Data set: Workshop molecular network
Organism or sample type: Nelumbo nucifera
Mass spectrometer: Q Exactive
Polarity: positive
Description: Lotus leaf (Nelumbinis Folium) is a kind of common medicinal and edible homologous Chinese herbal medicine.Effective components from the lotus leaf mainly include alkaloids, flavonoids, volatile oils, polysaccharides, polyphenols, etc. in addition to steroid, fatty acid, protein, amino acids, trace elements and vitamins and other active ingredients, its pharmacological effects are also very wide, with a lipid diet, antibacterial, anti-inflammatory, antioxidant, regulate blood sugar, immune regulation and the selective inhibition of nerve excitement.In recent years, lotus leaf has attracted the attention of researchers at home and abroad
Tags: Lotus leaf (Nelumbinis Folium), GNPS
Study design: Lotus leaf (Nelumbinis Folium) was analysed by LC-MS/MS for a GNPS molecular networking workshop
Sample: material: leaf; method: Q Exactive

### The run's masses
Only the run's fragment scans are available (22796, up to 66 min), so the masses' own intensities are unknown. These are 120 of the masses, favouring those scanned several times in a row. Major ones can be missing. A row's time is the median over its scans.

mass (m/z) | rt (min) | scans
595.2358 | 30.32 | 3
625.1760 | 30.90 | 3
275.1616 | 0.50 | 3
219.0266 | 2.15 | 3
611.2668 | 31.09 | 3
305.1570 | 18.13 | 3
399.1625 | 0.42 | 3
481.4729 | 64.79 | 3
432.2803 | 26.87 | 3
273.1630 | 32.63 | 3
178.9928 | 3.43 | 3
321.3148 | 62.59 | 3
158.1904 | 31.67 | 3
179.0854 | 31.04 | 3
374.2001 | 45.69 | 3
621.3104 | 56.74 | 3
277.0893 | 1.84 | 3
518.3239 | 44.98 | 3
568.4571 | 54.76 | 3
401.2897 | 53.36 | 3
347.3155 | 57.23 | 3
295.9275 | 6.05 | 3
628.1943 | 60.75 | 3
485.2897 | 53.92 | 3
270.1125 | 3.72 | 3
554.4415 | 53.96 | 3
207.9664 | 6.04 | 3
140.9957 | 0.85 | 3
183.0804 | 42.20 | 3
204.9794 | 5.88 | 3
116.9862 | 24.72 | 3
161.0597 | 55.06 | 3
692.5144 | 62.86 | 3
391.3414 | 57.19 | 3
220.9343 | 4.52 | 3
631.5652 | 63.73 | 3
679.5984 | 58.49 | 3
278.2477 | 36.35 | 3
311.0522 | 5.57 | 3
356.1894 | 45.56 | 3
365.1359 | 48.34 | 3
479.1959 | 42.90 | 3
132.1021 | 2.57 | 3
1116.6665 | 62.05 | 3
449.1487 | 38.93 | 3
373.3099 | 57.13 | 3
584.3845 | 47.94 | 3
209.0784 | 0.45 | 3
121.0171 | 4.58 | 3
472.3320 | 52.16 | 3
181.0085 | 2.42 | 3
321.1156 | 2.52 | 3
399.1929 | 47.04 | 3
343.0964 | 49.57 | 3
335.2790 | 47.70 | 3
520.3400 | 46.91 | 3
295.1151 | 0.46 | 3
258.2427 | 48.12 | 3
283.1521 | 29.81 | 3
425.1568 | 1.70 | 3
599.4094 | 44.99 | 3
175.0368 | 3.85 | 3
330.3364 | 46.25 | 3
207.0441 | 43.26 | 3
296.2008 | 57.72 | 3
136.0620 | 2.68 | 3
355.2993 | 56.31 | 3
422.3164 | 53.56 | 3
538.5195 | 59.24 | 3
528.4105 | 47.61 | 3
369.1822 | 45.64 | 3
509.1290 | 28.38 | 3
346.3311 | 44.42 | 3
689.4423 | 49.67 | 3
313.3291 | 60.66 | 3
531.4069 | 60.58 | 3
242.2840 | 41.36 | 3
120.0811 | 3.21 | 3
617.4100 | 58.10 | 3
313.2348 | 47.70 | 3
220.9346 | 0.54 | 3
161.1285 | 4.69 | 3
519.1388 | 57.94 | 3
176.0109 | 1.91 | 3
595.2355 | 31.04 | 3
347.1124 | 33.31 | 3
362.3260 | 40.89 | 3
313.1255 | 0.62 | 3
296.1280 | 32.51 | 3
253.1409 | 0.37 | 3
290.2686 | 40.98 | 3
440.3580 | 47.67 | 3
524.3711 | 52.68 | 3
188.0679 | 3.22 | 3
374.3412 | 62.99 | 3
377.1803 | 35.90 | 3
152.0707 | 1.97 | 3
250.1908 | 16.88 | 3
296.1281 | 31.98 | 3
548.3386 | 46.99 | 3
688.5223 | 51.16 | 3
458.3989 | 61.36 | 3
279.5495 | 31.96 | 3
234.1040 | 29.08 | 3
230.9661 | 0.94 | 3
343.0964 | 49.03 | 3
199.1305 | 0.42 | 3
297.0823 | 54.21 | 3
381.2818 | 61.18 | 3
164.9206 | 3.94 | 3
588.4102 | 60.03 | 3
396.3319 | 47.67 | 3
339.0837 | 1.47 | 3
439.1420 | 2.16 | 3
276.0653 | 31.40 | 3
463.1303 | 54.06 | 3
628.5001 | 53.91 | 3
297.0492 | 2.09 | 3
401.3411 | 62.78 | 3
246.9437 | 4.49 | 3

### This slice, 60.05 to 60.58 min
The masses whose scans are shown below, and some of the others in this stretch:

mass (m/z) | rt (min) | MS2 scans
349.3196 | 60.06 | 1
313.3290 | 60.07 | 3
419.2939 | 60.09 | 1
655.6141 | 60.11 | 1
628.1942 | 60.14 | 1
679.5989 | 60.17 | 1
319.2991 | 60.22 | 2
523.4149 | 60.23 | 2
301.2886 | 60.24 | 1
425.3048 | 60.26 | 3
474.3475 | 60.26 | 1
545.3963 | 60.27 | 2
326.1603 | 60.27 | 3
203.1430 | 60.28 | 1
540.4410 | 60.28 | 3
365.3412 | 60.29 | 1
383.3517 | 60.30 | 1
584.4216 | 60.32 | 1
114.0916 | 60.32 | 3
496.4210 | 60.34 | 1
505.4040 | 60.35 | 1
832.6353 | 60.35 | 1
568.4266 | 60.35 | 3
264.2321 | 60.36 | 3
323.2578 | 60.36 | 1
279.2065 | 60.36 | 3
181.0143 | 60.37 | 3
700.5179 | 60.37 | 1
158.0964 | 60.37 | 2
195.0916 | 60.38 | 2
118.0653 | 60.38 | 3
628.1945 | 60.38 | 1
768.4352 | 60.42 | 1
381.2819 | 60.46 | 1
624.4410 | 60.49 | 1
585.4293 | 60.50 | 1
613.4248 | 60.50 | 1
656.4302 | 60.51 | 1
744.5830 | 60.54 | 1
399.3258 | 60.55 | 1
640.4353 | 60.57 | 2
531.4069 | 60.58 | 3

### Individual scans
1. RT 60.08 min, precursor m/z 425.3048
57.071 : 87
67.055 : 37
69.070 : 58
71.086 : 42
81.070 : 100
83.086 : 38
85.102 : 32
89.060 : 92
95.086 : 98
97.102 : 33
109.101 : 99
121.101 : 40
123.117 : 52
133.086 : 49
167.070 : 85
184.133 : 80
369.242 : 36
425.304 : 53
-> Best ion formula, uncertain: C28H41O3+.
Assigned peaks: m/z 425.304 C28H41O3+ precursor; m/z 369.242 C24H33O3+; m/z 167.070 C9H11O3+; m/z 123.117 C9H15+; m/z 121.101 C9H13+; m/z 109.101 C8H13+; m/z 97.102 C7H13+; m/z 95.086 C7H11+; m/z 85.102 C6H13+; m/z 83.086 C6H11+; m/z 81.070 C6H9+; m/z 71.086 C5H11+; m/z 69.070 C5H9+; m/z 67.055 C5H7+; m/z 57.071 C4H9+

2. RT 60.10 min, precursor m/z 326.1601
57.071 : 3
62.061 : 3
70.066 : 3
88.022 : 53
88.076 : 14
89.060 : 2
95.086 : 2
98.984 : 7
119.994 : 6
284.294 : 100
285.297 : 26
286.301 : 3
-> Likely formula C17H27NOS2 ([M+H]+, ion C17H28NOS2+). Much of the strong signal is not assigned to this ion.

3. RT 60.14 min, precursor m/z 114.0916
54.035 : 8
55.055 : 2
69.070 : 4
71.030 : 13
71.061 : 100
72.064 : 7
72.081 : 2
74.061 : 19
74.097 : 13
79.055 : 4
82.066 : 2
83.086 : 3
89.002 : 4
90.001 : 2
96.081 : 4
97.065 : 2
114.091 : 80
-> Likely formula C6H11NO ([M+H]+, ion C6H12NO+). Much of the strong signal is not assigned to this ion.

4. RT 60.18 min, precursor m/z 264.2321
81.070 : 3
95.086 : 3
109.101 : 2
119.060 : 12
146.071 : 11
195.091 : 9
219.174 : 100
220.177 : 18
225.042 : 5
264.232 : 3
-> Best ion formula, uncertain: C17H30NO+. Likely class: Benzene and substituted derivatives.
Assigned peaks: m/z 264.232 C17H30NO+ precursor; m/z 219.174 C15H23O+

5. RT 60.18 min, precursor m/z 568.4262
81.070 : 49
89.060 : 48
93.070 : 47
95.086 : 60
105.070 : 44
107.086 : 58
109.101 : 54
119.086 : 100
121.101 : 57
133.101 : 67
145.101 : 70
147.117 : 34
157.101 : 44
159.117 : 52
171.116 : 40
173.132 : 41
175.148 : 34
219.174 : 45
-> Low-mass fragments fit 173.132 C13H17+, 171.116 C13H15+, 159.117 C12H15+, 157.101 C12H13+, 147.117 C11H15+, 145.101 C11H13+, 133.101 C10H13+, 121.101 C9H13+, 119.086 C9H11+, 109.101 C8H13+, 107.086 C8H11+, 105.070 C8H9+, 95.086 C7H11+, 93.070 C7H9+, 89.060 C4H9O2+, 81.070 C6H9+. No formula scored well. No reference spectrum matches.

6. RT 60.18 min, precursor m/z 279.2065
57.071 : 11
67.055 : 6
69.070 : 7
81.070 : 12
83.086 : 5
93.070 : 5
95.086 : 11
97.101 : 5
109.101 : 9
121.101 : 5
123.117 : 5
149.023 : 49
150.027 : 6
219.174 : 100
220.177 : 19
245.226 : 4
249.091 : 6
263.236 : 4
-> Best ion formula, uncertain: C16H27N2O2+.
Assigned peaks: m/z 219.174 C15H23O+; m/z 123.117 C9H15+; m/z 121.101 C9H13+; m/z 109.101 C8H13+; m/z 97.101 C7H13+; m/z 95.086 C7H11+; m/z 93.070 C7H9+; m/z 83.086 C6H11+; m/z 81.070 C6H9+; m/z 69.070 C5H9+; m/z 67.055 C5H7+; m/z 57.071 C4H9+
Structure candidates for C16H26N2O2 [M+H]+, most likely first: (3,5-ditert-butyl-4-hydroxyphenyl)methylurea, CC(C)(C)c1cc(CNC(N)=O)cc(C(C)(C)C)c1O, p=0.13; CN(Cc1cc(C(C)(C)C)c(O)c(C(C)(C)C)c1)N=O (in silico), p=0.09; something else, p=0.78

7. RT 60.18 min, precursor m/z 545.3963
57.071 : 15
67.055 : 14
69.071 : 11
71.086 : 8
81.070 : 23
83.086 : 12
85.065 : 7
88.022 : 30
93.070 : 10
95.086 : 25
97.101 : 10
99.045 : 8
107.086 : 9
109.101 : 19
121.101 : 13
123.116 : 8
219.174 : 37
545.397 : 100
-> Low-mass fragments fit 123.116 C9H15+, 121.101 C9H13+, 109.101 C8H13+, 107.086 C8H11+, 99.045 C5H7O2+, 97.101 C7H13+, 95.086 C7H11+, 93.070 C7H9+, 85.065 C5H9O+, 83.086 C6H11+, 81.070 C6H9+, 71.086 C5H11+. No formula scored well. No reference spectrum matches.

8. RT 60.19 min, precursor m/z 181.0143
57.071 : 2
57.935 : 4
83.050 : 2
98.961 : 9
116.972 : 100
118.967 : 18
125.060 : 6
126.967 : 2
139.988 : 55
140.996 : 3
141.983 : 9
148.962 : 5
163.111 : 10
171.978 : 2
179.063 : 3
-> Reads as inorganic or metal-containing ion.

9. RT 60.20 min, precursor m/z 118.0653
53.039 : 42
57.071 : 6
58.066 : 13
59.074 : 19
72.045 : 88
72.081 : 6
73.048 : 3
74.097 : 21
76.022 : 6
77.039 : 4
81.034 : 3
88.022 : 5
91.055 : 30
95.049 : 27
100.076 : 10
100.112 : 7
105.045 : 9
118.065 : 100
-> Composition C8H8N+; not identified further.

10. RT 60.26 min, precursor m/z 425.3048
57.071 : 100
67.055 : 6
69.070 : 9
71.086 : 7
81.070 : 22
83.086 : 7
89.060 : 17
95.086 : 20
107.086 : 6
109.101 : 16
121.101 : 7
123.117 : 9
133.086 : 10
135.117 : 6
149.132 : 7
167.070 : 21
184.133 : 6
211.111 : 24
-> Likely formula C28H40O3 ([M+H]+, ion C28H41O3+).
Assigned peaks: m/z 211.111 C15H15O+; m/z 167.070 C9H11O3+; m/z 149.132 C11H17+; m/z 135.117 C10H15+; m/z 123.117 C9H15+; m/z 121.101 C9H13+; m/z 109.101 C8H13+; m/z 107.086 C8H11+; m/z 95.086 C7H11+; m/z 83.086 C6H11+; m/z 81.070 C6H9+; m/z 71.086 C5H11+; m/z 69.070 C5H9+; m/z 67.055 C5H7+; m/z 57.071 C4H9+

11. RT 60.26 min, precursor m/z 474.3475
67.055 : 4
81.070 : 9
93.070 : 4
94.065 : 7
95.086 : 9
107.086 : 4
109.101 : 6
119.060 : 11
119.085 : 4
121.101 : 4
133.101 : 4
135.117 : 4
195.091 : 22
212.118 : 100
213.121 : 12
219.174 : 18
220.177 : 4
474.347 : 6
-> Low-mass fragments fit 119.060 C7H7N2+, 109.101 C8H13+, 95.086 C7H11+, 94.065 C6H8N+, 81.070 C6H9+. No formula scored well. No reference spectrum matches.

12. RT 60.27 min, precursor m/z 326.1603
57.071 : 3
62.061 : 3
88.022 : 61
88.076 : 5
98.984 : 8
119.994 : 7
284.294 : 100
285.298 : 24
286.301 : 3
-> Likely formula C17H27NOS2 ([M+H]+, ion C17H28NOS2+). Much of the strong signal is not assigned to this ion.

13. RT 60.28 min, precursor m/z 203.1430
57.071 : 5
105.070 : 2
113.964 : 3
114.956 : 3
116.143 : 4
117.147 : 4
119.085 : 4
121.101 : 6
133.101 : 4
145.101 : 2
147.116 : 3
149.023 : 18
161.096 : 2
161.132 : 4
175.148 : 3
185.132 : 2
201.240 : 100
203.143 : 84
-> Best ion formula, uncertain: C14H19O+. Much of the strong signal is not assigned to this ion.

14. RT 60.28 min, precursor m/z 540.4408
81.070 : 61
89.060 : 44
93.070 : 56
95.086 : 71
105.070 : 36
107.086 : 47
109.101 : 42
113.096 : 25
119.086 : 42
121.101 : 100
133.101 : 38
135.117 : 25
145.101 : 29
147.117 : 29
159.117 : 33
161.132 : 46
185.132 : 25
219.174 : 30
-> Low-mass fragments fit 161.132 C12H17+, 159.117 C12H15+, 147.117 C11H15+, 145.101 C11H13+, 135.117 C10H15+, 133.101 C10H13+, 121.101 C9H13+, 119.086 C9H11+, 113.096 C7H13O+, 109.101 C8H13+, 107.086 C8H11+, 105.070 C8H9+, 95.086 C7H11+, 93.070 C7H9+, 89.060 C4H9O2+, 81.070 C6H9+. No formula scored well. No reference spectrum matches.

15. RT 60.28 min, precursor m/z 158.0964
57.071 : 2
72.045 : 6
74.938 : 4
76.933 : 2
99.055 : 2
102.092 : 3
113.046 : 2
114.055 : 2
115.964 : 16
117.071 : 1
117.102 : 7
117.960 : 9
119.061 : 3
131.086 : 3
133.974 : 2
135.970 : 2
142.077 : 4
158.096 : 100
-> Best ion formula, uncertain: C11H12N+. This spectrum alone may not be enough to confirm it.

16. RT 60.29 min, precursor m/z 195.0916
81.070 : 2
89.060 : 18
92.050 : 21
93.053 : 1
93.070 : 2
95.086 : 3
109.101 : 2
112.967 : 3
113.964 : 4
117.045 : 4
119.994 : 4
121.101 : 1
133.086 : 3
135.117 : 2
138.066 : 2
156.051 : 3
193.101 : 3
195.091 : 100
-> Best ion formula, uncertain: C13H11N2+. Possibly formed in the source.

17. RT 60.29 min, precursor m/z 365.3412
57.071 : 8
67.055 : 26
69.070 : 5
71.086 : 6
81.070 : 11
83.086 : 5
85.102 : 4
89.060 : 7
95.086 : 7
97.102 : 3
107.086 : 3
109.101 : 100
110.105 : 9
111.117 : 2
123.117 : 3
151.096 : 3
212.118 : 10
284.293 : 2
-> Composition C24H45O2+; not identified further. Likely class: Fatty Acyls.
Assigned peaks: m/z 109.101 C8H13+; m/z 95.086 C7H11+; m/z 85.102 C6H13+; m/z 83.086 C6H11+; m/z 81.070 C6H9+; m/z 71.086 C5H11+; m/z 69.070 C5H9+; m/z 67.055 C5H7+; m/z 57.071 C4H9+

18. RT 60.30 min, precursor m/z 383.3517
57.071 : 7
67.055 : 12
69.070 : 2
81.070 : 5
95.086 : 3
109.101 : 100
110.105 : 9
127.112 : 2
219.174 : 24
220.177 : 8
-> Likely formula C24H46O3 ([M+H]+, ion C24H47O3+). Likely class: Fatty Acyls.
Assigned peaks: m/z 109.101 C8H13+; m/z 81.070 C6H9+; m/z 67.055 C5H7+; m/z 57.071 C4H9+

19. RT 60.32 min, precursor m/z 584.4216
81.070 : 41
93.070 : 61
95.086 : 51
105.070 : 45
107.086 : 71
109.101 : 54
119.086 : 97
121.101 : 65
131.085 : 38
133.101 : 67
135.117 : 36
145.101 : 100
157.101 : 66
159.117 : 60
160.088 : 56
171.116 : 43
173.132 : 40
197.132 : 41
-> Low-mass fragments fit 173.132 C13H17+, 171.116 C13H15+, 159.117 C12H15+, 157.101 C12H13+, 145.101 C11H13+, 135.117 C10H15+, 133.101 C10H13+, 131.085 C10H11+, 121.101 C9H13+, 119.086 C9H11+, 109.101 C8H13+, 107.086 C8H11+, 105.070 C8H9+, 95.086 C7H11+, 93.070 C7H9+, 81.070 C6H9+. No formula scored well. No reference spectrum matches.

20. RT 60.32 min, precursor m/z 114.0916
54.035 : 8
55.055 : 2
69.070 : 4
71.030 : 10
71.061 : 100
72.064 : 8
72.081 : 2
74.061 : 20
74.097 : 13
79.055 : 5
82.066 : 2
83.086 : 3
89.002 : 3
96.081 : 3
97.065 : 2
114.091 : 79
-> Likely formula C6H11NO ([M+H]+, ion C6H12NO+).

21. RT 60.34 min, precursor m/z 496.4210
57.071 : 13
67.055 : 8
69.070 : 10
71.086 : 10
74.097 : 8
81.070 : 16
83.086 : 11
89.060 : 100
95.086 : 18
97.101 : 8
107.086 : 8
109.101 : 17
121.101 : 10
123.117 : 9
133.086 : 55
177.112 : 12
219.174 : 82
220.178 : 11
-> Best ion formula, uncertain: C26H58NO7+. This spectrum alone may not be enough to confirm it.
Assigned peaks: m/z 219.174 C15H23O+; m/z 123.117 C9H15+; m/z 121.101 C9H13+; m/z 109.101 C8H13+; m/z 107.086 C8H11+; m/z 97.101 C7H13+; m/z 95.086 C7H11+; m/z 83.086 C6H11+; m/z 81.070 C6H9+; m/z 71.086 C5H11+; m/z 69.070 C5H9+; m/z 67.055 C5H7+; m/z 57.071 C4H9+
Structure candidates for C26H54O7 [M+NH4]+, most likely first: 3,6,9,12,15,18-Hexaoxadotriacontan-1-ol, CCCCCCCCCCCCCCOCCOCCOCCOCCOCCOCCO, p=0.24; CCCCCCCCCCCCC(C)OCCOCCOCCOCCOCCOCCO (in silico), p=0.04; something else, p=0.72

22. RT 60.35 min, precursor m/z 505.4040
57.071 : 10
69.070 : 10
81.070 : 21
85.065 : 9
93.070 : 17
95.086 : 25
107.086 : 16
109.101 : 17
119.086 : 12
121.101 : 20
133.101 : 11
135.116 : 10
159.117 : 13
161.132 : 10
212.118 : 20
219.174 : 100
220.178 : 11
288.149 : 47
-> Low-mass fragments fit 161.132 C12H17+, 159.117 C12H15+, 135.116 C10H15+, 133.101 C10H13+, 121.101 C9H13+, 119.086 C9H11+, 109.101 C8H13+, 107.086 C8H11+, 95.086 C7H11+, 93.070 C7H9+, 85.065 C5H9O+, 81.070 C6H9+, 69.070 C5H9+. No formula scored well. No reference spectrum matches.

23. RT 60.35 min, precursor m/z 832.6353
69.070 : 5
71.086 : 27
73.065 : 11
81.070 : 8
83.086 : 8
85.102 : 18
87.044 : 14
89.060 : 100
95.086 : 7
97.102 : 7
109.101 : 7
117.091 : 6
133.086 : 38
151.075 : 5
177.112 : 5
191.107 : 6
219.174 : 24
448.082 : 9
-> Tentatively CCCCCCCCCCCCCCCCOCCOCCOCCOCCOCCOCCOCCOCCOCCOCCOCCOCCOCCO or a related isomer (C42H86O14, [M+NH4]+). Likely class: Organooxygen compounds.
Assigned peaks: m/z 219.174 C15H23O+; m/z 191.107 C12H15O2+; m/z 177.112 C8H17O4+; m/z 151.075 C9H11O2+; m/z 133.086 C6H13O3+; m/z 117.091 C6H13O2+; m/z 109.101 C8H13+; m/z 97.102 C7H13+; m/z 95.086 C7H11+; m/z 89.060 C4H9O2+; m/z 87.044 C4H7O2+; m/z 85.102 C6H13+; m/z 83.086 C6H11+; m/z 81.070 C6H9+; m/z 73.065 C4H9O+; m/z 71.086 C5H11+; m/z 69.070 C5H9+

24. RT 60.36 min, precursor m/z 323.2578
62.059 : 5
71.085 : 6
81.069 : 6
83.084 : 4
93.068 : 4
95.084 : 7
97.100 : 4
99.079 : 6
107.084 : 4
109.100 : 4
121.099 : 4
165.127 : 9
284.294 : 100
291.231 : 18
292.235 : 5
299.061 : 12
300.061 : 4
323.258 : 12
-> Best ion formula, uncertain: C20H35O3+. Much of the strong signal is not assigned to this ion.

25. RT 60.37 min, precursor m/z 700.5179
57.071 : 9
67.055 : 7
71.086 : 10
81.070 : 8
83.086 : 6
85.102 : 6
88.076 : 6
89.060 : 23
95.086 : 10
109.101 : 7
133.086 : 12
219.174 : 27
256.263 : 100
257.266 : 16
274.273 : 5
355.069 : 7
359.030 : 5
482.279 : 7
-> Low-mass fragments fit 133.086 C6H13O3+, 109.101 C8H13+, 95.086 C7H11+, 89.060 C4H9O2+, 88.076 C4H10NO+, 85.102 C6H13+, 83.086 C6H11+, 81.070 C6H9+. No formula scored well. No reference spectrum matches.

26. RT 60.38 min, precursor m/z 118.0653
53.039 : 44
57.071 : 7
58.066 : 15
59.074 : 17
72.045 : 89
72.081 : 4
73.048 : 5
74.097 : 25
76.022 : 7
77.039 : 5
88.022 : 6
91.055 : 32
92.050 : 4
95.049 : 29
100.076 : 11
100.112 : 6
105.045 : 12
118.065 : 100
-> Composition C8H8N+; not identified further.

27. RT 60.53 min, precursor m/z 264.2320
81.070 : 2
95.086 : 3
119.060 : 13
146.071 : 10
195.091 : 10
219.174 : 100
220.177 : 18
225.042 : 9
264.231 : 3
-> Best ion formula, uncertain: C17H30NO+. Likely class: Benzene and substituted derivatives.
Assigned peaks: m/z 264.231 C17H30NO+ precursor; m/z 219.174 C15H23O+

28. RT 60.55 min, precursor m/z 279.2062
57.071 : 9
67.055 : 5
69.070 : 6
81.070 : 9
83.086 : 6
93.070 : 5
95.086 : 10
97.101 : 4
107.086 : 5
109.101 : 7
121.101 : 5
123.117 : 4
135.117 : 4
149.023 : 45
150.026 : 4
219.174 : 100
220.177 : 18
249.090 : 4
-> Likely formula C16H26N2O2 ([M+H]+, ion C16H27N2O2+).
Assigned peaks: m/z 219.174 C15H23O+; m/z 135.117 C10H15+; m/z 123.117 C9H15+; m/z 121.101 C9H13+; m/z 109.101 C8H13+; m/z 107.086 C8H11+; m/z 97.101 C7H13+; m/z 95.086 C7H11+; m/z 93.070 C7H9+; m/z 83.086 C6H11+; m/z 81.070 C6H9+; m/z 69.070 C5H9+; m/z 67.055 C5H7+; m/z 57.071 C4H9+
Structure candidates for C16H26N2O2 [M+H]+, most likely first: (3,5-ditert-butyl-4-hydroxyphenyl)methylurea, CC(C)(C)c1cc(CNC(N)=O)cc(C(C)(C)C)c1O, p=0.22; CN(Cc1cc(C(C)(C)C)c(O)c(C(C)(C)C)c1)N=O (in silico), p=0.03; something else, p=0.75

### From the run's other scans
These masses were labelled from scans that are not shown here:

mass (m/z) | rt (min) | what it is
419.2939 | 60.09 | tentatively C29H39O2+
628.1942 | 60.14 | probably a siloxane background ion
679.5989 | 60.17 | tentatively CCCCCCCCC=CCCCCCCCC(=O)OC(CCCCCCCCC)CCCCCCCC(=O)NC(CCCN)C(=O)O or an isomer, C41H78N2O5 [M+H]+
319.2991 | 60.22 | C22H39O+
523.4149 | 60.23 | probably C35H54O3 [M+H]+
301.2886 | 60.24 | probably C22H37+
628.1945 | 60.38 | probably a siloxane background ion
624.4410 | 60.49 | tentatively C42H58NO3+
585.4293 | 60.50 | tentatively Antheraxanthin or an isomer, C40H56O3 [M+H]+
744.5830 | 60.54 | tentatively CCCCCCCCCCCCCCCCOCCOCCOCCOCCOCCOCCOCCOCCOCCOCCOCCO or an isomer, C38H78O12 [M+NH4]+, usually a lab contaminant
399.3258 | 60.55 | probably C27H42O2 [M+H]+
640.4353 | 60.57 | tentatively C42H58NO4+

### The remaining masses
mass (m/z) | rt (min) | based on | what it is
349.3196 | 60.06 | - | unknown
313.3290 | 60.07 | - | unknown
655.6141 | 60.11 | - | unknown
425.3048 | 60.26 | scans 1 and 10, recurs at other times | probably C28H40O3 [M+H]+ (perhaps background, or a peak's tail)
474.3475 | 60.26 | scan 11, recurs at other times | unknown (perhaps background, or a peak's tail)
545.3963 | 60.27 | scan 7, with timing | probably [M+Na]+ of the molecule that gives 523.4149 (C35H54O3)
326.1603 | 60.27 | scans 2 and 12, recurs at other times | probably C17H27NOS2 [M+H]+ (the spectrum may be mixed) (perhaps background, or a peak's tail)
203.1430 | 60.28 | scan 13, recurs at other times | tentatively C14H19O+ (the spectrum may be mixed) (perhaps background, or a peak's tail)
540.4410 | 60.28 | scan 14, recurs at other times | unknown (perhaps background, or a peak's tail)
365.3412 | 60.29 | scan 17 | C24H45O2+
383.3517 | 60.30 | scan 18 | probably C24H46O3 [M+H]+
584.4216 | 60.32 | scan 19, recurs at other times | unknown (perhaps background, or a peak's tail)
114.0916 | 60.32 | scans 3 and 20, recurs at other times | probably C6H11NO [M+H]+ (the spectrum may be mixed) (perhaps background, or a peak's tail)
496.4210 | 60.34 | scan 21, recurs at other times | tentatively C26H58NO7+ (perhaps background, or a peak's tail)
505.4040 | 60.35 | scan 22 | unknown
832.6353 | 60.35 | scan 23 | tentatively CCCCCCCCCCCCCCCCOCCOCCOCCOCCOCCOCCOCCOCCOCCOCCOCCOCCOCCO or an isomer, C42H86O14 [M+NH4]+, usually a lab contaminant
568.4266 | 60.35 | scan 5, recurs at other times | unknown (perhaps background, or a peak's tail)
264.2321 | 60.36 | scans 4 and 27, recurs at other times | tentatively C17H30NO+ (perhaps background, or a peak's tail)
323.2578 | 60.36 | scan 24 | tentatively C20H35O3+ (the spectrum may be mixed)
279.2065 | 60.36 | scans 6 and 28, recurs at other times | probably C16H26N2O2 [M+H]+ (perhaps background, or a peak's tail)
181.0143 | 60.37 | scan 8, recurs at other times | probably an inorganic or metal-containing ion (perhaps background, or a peak's tail)
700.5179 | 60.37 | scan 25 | unknown
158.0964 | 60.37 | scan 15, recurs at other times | tentatively C11H12N+ (perhaps background, or a peak's tail)
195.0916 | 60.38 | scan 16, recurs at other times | tentatively C13H11N2+ (perhaps background, or a peak's tail)
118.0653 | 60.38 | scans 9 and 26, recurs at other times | probably C8H8N+ (perhaps background, or a peak's tail)
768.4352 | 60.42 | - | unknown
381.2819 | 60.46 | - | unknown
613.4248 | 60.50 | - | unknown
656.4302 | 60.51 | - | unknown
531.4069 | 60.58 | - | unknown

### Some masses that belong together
- At 60.23 min, 2 masses probably come from one molecule, C35H54O3: 523.4149 [M+H]+ and 545.3963 [M+Na]+.